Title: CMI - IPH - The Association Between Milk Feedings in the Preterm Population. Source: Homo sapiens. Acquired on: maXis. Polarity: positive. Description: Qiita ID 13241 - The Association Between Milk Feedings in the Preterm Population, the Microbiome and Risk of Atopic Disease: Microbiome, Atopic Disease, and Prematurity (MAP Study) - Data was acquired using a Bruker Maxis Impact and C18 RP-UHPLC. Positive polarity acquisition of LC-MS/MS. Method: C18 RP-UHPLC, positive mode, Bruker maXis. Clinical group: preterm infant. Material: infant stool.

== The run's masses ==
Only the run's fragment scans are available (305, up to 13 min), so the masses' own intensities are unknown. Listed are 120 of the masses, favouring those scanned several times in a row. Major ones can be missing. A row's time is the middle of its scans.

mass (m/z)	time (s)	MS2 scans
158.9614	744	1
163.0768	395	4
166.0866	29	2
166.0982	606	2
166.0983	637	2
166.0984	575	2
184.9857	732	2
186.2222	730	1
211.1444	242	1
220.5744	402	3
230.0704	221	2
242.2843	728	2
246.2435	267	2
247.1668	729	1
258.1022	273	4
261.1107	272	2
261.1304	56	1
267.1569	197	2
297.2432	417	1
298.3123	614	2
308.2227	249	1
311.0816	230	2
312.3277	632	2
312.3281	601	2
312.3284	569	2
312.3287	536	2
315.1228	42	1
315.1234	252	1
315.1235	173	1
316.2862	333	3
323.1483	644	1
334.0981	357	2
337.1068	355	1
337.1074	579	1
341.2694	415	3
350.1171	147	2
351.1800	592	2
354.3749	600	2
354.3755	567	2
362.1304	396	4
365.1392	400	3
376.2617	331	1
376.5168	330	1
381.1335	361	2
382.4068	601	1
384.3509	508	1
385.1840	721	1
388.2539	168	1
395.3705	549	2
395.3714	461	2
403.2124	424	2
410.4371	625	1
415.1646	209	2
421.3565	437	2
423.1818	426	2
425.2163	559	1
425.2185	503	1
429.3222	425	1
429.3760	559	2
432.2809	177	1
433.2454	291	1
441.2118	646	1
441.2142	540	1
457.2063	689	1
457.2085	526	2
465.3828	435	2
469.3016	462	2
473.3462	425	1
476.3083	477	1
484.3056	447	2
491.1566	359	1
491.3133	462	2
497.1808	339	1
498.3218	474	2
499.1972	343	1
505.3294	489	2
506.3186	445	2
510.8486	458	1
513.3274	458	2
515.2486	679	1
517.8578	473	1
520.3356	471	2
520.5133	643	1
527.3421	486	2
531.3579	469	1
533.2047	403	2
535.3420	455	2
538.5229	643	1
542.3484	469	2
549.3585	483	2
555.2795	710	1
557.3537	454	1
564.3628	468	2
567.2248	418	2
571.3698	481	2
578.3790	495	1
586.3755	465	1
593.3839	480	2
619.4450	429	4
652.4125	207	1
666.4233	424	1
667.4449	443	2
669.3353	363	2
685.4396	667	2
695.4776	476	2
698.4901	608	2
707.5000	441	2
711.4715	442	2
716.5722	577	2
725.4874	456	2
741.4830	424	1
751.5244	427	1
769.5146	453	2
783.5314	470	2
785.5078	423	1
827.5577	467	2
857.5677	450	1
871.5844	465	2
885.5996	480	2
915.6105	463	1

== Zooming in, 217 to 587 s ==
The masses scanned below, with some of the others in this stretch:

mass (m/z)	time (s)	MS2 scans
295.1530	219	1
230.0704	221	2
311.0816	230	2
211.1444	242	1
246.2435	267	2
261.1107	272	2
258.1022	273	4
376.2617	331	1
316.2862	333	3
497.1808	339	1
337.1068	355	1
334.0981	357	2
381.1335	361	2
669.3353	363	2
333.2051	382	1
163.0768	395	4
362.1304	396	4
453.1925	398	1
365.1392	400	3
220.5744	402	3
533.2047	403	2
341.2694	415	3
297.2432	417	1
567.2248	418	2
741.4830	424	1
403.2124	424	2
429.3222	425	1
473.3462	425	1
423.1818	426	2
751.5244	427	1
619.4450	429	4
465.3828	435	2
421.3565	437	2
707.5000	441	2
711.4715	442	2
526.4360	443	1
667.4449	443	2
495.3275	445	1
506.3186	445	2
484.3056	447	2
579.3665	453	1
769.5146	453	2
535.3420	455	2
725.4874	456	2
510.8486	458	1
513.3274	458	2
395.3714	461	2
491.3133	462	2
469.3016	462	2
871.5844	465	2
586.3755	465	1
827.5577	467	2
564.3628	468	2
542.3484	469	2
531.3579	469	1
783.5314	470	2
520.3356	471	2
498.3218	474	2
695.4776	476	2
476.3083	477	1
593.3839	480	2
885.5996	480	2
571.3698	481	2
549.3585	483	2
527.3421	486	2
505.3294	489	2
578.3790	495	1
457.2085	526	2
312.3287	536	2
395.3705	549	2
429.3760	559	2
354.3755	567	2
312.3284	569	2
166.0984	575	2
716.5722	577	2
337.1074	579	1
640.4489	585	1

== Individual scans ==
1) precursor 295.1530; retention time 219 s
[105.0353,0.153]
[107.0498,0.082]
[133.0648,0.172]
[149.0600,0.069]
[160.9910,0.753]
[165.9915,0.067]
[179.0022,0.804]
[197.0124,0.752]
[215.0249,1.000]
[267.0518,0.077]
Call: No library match. No confident formula. Low-mass fragments fit 107.0498 C7H7O+.

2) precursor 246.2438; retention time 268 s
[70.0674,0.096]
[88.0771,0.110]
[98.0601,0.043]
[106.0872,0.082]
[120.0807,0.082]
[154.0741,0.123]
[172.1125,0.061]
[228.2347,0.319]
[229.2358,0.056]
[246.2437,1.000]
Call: Ion formula C14H32NO2+; adduct and structure open. This scan alone may not settle the call.

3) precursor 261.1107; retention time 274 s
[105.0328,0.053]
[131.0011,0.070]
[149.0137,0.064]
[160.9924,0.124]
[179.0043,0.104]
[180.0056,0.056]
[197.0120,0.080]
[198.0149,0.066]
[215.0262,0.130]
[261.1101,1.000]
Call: Tentative composition C13H18NaO4+. This ion alone may not settle the call.

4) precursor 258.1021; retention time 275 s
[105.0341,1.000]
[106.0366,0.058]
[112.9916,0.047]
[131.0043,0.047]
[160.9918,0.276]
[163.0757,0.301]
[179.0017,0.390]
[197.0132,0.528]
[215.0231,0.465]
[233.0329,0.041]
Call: Reads as calcium adduct ion (CaC10H20NO4+). Estimated probability 0.52.

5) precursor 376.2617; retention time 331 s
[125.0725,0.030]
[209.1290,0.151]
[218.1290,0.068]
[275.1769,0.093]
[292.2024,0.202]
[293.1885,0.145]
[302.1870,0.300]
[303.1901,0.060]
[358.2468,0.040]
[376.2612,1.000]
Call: Likely CC(C)(C)C(=O)Nc1cc(NC(=O)C(C)(C)C)cc(NC(=O)C(C)(C)C)c1 (C21H33N3O3, [M+H]+). Estimated probability 0.70. Class: Benzene and substituted derivatives.
Structure candidates for C21H33N3O3 [M+H]+, most likely first:
CC(C)(C)C(=O)Nc1cc(NC(=O)C(C)(C)C)cc(NC(=O)C(C)(C)C)c1 70%
other 30%

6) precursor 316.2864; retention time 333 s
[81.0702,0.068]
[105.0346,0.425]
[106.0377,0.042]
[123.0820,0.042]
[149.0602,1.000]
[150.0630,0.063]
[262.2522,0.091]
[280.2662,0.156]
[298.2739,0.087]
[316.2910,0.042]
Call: Ion formula C18H38NO3+; adduct and structure open.

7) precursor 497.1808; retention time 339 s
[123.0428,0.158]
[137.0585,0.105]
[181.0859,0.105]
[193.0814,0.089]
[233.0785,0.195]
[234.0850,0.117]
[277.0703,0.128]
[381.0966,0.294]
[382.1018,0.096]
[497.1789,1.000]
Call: Ion C25H30NaO9+, likely [M+Na]+ of C25H30O9; structure open. Estimated probability 0.81. Class: Benzene and substituted derivatives. This scan alone may not settle the call.

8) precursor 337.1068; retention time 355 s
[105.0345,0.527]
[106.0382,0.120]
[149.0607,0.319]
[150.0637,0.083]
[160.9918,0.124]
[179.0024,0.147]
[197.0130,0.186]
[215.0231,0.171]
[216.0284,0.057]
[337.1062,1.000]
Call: Likely Diethylene glycol dibenzoate, O=C(OCCOCCOC(=O)c1ccccc1)c1ccccc1 (C18H18O5, [M+Na]+).

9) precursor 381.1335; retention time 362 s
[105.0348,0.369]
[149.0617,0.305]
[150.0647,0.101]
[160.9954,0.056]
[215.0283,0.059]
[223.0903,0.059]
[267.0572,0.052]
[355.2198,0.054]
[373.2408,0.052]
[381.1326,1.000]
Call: Ion formula C20H22NaO6+; adduct and structure open. This scan alone may not settle the call.

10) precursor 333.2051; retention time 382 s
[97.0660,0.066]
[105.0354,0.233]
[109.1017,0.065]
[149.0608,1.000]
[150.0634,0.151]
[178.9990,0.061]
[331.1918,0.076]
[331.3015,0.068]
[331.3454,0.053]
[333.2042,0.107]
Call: Tentative composition C18H30NaO4+. This ion alone may not settle the call. Estimated probability 0.56.

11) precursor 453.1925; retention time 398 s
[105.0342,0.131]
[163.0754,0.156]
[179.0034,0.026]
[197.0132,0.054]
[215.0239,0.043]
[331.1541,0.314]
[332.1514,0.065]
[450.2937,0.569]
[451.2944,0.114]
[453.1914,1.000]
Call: Tentative composition C24H30NaO7+.

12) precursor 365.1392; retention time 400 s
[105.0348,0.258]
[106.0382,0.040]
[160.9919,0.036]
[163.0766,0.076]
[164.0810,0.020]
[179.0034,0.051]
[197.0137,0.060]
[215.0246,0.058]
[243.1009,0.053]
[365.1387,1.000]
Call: Ion formula C20H22NaO5+; adduct and structure open.

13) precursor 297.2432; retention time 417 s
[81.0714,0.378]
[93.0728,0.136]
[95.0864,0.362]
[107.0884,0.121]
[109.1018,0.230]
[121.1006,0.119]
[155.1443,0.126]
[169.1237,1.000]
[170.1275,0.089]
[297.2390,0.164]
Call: Tentative composition C18H33O3+. This scan alone may not settle the call.

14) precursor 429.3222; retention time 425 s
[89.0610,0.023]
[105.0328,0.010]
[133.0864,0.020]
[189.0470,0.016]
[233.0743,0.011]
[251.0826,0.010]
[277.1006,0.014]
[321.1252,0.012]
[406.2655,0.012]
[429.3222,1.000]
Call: Tentative composition C24H45O6+.

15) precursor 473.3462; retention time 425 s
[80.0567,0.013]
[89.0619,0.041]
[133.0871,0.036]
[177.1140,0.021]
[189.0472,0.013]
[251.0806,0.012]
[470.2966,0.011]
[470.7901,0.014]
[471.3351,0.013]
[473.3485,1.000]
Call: Tentative composition C26H49O7+.

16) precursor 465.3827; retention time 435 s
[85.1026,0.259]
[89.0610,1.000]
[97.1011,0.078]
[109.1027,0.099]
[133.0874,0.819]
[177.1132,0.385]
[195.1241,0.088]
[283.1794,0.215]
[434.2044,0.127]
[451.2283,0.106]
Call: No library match. No confident formula. Low-mass fragments fit 97.1011 C7H13+.

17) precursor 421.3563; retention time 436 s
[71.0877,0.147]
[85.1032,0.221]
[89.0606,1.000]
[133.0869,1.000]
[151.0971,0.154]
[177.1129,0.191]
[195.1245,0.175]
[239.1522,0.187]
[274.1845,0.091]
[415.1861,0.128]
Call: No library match. No confident formula. Low-mass fragments fit 89.0606 C4H9O2+. Often a marker: 89.0606 (polyethylene glycol unit); isomers are possible.

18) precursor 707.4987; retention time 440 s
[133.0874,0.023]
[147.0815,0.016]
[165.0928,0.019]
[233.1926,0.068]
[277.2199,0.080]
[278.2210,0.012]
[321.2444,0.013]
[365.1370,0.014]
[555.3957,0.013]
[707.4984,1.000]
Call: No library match. No confident formula.

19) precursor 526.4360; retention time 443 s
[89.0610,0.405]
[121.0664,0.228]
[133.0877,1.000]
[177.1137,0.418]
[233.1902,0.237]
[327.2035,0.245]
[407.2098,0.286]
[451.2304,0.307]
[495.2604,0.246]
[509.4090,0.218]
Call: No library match. No confident formula. Losses from the precursor: NH3 to 509.4090.

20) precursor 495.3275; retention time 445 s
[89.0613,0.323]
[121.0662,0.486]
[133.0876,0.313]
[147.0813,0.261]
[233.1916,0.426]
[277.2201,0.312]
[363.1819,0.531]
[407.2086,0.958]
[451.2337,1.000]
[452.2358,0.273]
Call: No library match. No confident formula.

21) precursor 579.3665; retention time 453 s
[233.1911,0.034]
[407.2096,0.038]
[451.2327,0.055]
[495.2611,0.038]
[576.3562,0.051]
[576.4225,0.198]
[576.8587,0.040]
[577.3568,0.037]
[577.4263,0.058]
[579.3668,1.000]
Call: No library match. No confident formula.

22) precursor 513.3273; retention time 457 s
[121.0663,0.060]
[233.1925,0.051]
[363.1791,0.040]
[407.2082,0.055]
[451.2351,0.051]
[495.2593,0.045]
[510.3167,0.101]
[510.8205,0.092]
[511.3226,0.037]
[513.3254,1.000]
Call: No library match. No confident formula.

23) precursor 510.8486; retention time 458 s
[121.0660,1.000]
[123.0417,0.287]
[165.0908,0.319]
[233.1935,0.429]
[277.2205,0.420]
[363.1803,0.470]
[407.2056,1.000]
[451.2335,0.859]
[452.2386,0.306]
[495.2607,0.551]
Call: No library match. No confident formula.

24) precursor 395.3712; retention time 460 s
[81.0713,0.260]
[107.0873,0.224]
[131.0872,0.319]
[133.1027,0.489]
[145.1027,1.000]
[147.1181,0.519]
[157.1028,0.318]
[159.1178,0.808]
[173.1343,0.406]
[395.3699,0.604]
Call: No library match. No confident formula. Low-mass fragments fit 159.1178 C12H15+.

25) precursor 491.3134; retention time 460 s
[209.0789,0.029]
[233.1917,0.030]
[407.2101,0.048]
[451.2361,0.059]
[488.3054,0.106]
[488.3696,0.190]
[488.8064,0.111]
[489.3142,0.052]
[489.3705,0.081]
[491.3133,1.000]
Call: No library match. No confident formula.

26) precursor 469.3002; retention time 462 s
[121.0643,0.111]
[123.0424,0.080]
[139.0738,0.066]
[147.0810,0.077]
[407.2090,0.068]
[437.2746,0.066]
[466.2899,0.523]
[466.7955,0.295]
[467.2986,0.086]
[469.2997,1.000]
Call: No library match. No confident formula. Losses from the precursor: CH4O to 437.2746.

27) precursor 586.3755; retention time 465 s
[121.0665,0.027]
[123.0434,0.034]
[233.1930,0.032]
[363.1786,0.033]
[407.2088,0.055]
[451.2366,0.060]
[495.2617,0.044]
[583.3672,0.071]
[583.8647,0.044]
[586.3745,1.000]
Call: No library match. No confident formula.

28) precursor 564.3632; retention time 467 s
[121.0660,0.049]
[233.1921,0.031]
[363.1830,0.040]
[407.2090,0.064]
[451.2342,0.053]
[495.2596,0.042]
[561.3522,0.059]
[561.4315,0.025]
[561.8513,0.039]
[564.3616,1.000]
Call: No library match. No confident formula.

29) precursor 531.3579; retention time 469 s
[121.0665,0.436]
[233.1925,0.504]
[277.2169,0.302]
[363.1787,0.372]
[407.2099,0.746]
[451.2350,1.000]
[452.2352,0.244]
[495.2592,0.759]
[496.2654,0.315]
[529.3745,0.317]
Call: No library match. No confident formula.

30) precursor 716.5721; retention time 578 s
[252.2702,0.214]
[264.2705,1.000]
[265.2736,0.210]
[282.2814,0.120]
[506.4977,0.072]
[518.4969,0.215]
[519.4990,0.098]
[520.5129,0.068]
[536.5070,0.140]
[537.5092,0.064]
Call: Tentative composition C40H78NO9+. This scan alone may not settle the call.

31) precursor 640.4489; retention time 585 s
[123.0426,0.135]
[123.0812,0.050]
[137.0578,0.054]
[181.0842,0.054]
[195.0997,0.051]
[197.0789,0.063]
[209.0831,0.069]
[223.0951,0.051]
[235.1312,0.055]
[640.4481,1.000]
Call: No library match. No confident formula. Low-mass fragments fit 123.0812 C8H11O+.

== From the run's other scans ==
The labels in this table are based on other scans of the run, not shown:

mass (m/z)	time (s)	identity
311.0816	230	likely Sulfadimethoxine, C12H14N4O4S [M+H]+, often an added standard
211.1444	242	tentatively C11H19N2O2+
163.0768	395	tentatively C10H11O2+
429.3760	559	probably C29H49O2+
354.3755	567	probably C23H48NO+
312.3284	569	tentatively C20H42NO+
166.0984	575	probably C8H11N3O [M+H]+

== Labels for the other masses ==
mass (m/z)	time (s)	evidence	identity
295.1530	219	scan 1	unassigned
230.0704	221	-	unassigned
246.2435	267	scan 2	probably C14H32NO2+
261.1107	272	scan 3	tentatively C13H18NaO4+
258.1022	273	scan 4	probably a calcium adduct ion
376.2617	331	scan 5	likely CC(C)(C)C(=O)Nc1cc(NC(=O)C(C)(C)C)cc(NC(=O)C(C)(C)C)c1, C21H33N3O3 [M+H]+, usually a lab contaminant
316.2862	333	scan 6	probably C18H38NO3+
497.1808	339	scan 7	probably C25H30O9 [M+Na]+
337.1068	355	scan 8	likely Diethylene glycol dibenzoate, C18H18O5 [M+Na]+, usually a lab contaminant
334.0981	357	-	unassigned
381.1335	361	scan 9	probably C20H22NaO6+
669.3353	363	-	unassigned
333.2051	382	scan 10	tentatively C18H30NaO4+
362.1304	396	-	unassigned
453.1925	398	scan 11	tentatively C24H30NaO7+
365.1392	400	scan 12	probably C20H22NaO5+
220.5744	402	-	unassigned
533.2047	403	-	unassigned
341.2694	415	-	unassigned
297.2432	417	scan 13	tentatively C18H33O3+
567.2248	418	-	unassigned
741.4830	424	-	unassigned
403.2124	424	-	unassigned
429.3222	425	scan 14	tentatively C24H45O6+
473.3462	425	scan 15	tentatively C26H49O7+
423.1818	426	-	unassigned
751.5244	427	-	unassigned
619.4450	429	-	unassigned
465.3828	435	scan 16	unassigned
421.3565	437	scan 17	unassigned
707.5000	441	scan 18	unassigned
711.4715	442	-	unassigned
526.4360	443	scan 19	unassigned
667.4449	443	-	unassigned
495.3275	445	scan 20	unassigned
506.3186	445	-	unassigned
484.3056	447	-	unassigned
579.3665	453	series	probably a PEG-type polymer or detergent, one of a series with steps of C2H4O
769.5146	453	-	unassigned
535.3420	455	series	probably a PEG-type polymer or detergent, one of a series with steps of C2H4O
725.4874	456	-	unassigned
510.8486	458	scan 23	unassigned
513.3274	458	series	probably a PEG-type polymer or detergent, one of a series with steps of C2H4O
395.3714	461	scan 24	unassigned
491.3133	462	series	probably a PEG-type polymer or detergent, one of a series with steps of C2H4O
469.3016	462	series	probably a PEG-type polymer or detergent, one of a series with steps of C2H4O
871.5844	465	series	probably a PEG-type polymer or detergent, one of a series with steps of C2H4O
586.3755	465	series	probably a PEG-type polymer or detergent, one of a series with steps of C2H4O
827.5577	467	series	probably a PEG-type polymer or detergent, one of a series with steps of C2H4O
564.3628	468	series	probably a PEG-type polymer or detergent, one of a series with steps of C2H4O
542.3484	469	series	probably a PEG-type polymer or detergent, one of a series with steps of C2H4O
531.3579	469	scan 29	unassigned
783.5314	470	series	probably a PEG-type polymer or detergent, one of a series with steps of C2H4O
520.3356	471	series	probably a PEG-type polymer or detergent, one of a series with steps of C2H4O
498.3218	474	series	probably a PEG-type polymer or detergent, one of a series with steps of C2H4O
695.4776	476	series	probably a PEG-type polymer or detergent, one of a series with steps of C2H4O
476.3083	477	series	probably a PEG-type polymer or detergent, one of a series with steps of C2H4O
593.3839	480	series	probably a PEG-type polymer or detergent, one of a series with steps of C2H4O
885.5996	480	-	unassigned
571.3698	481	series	probably a PEG-type polymer or detergent, one of a series with steps of C2H4O
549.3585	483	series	probably a PEG-type polymer or detergent, one of a series with steps of C2H4O
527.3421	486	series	probably a PEG-type polymer or detergent, one of a series with steps of C2H4O
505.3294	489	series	probably a PEG-type polymer or detergent, one of a series with steps of C2H4O
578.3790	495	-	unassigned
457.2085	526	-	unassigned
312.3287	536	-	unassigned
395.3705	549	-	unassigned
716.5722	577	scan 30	tentatively C40H78NO9+
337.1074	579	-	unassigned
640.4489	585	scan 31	unassigned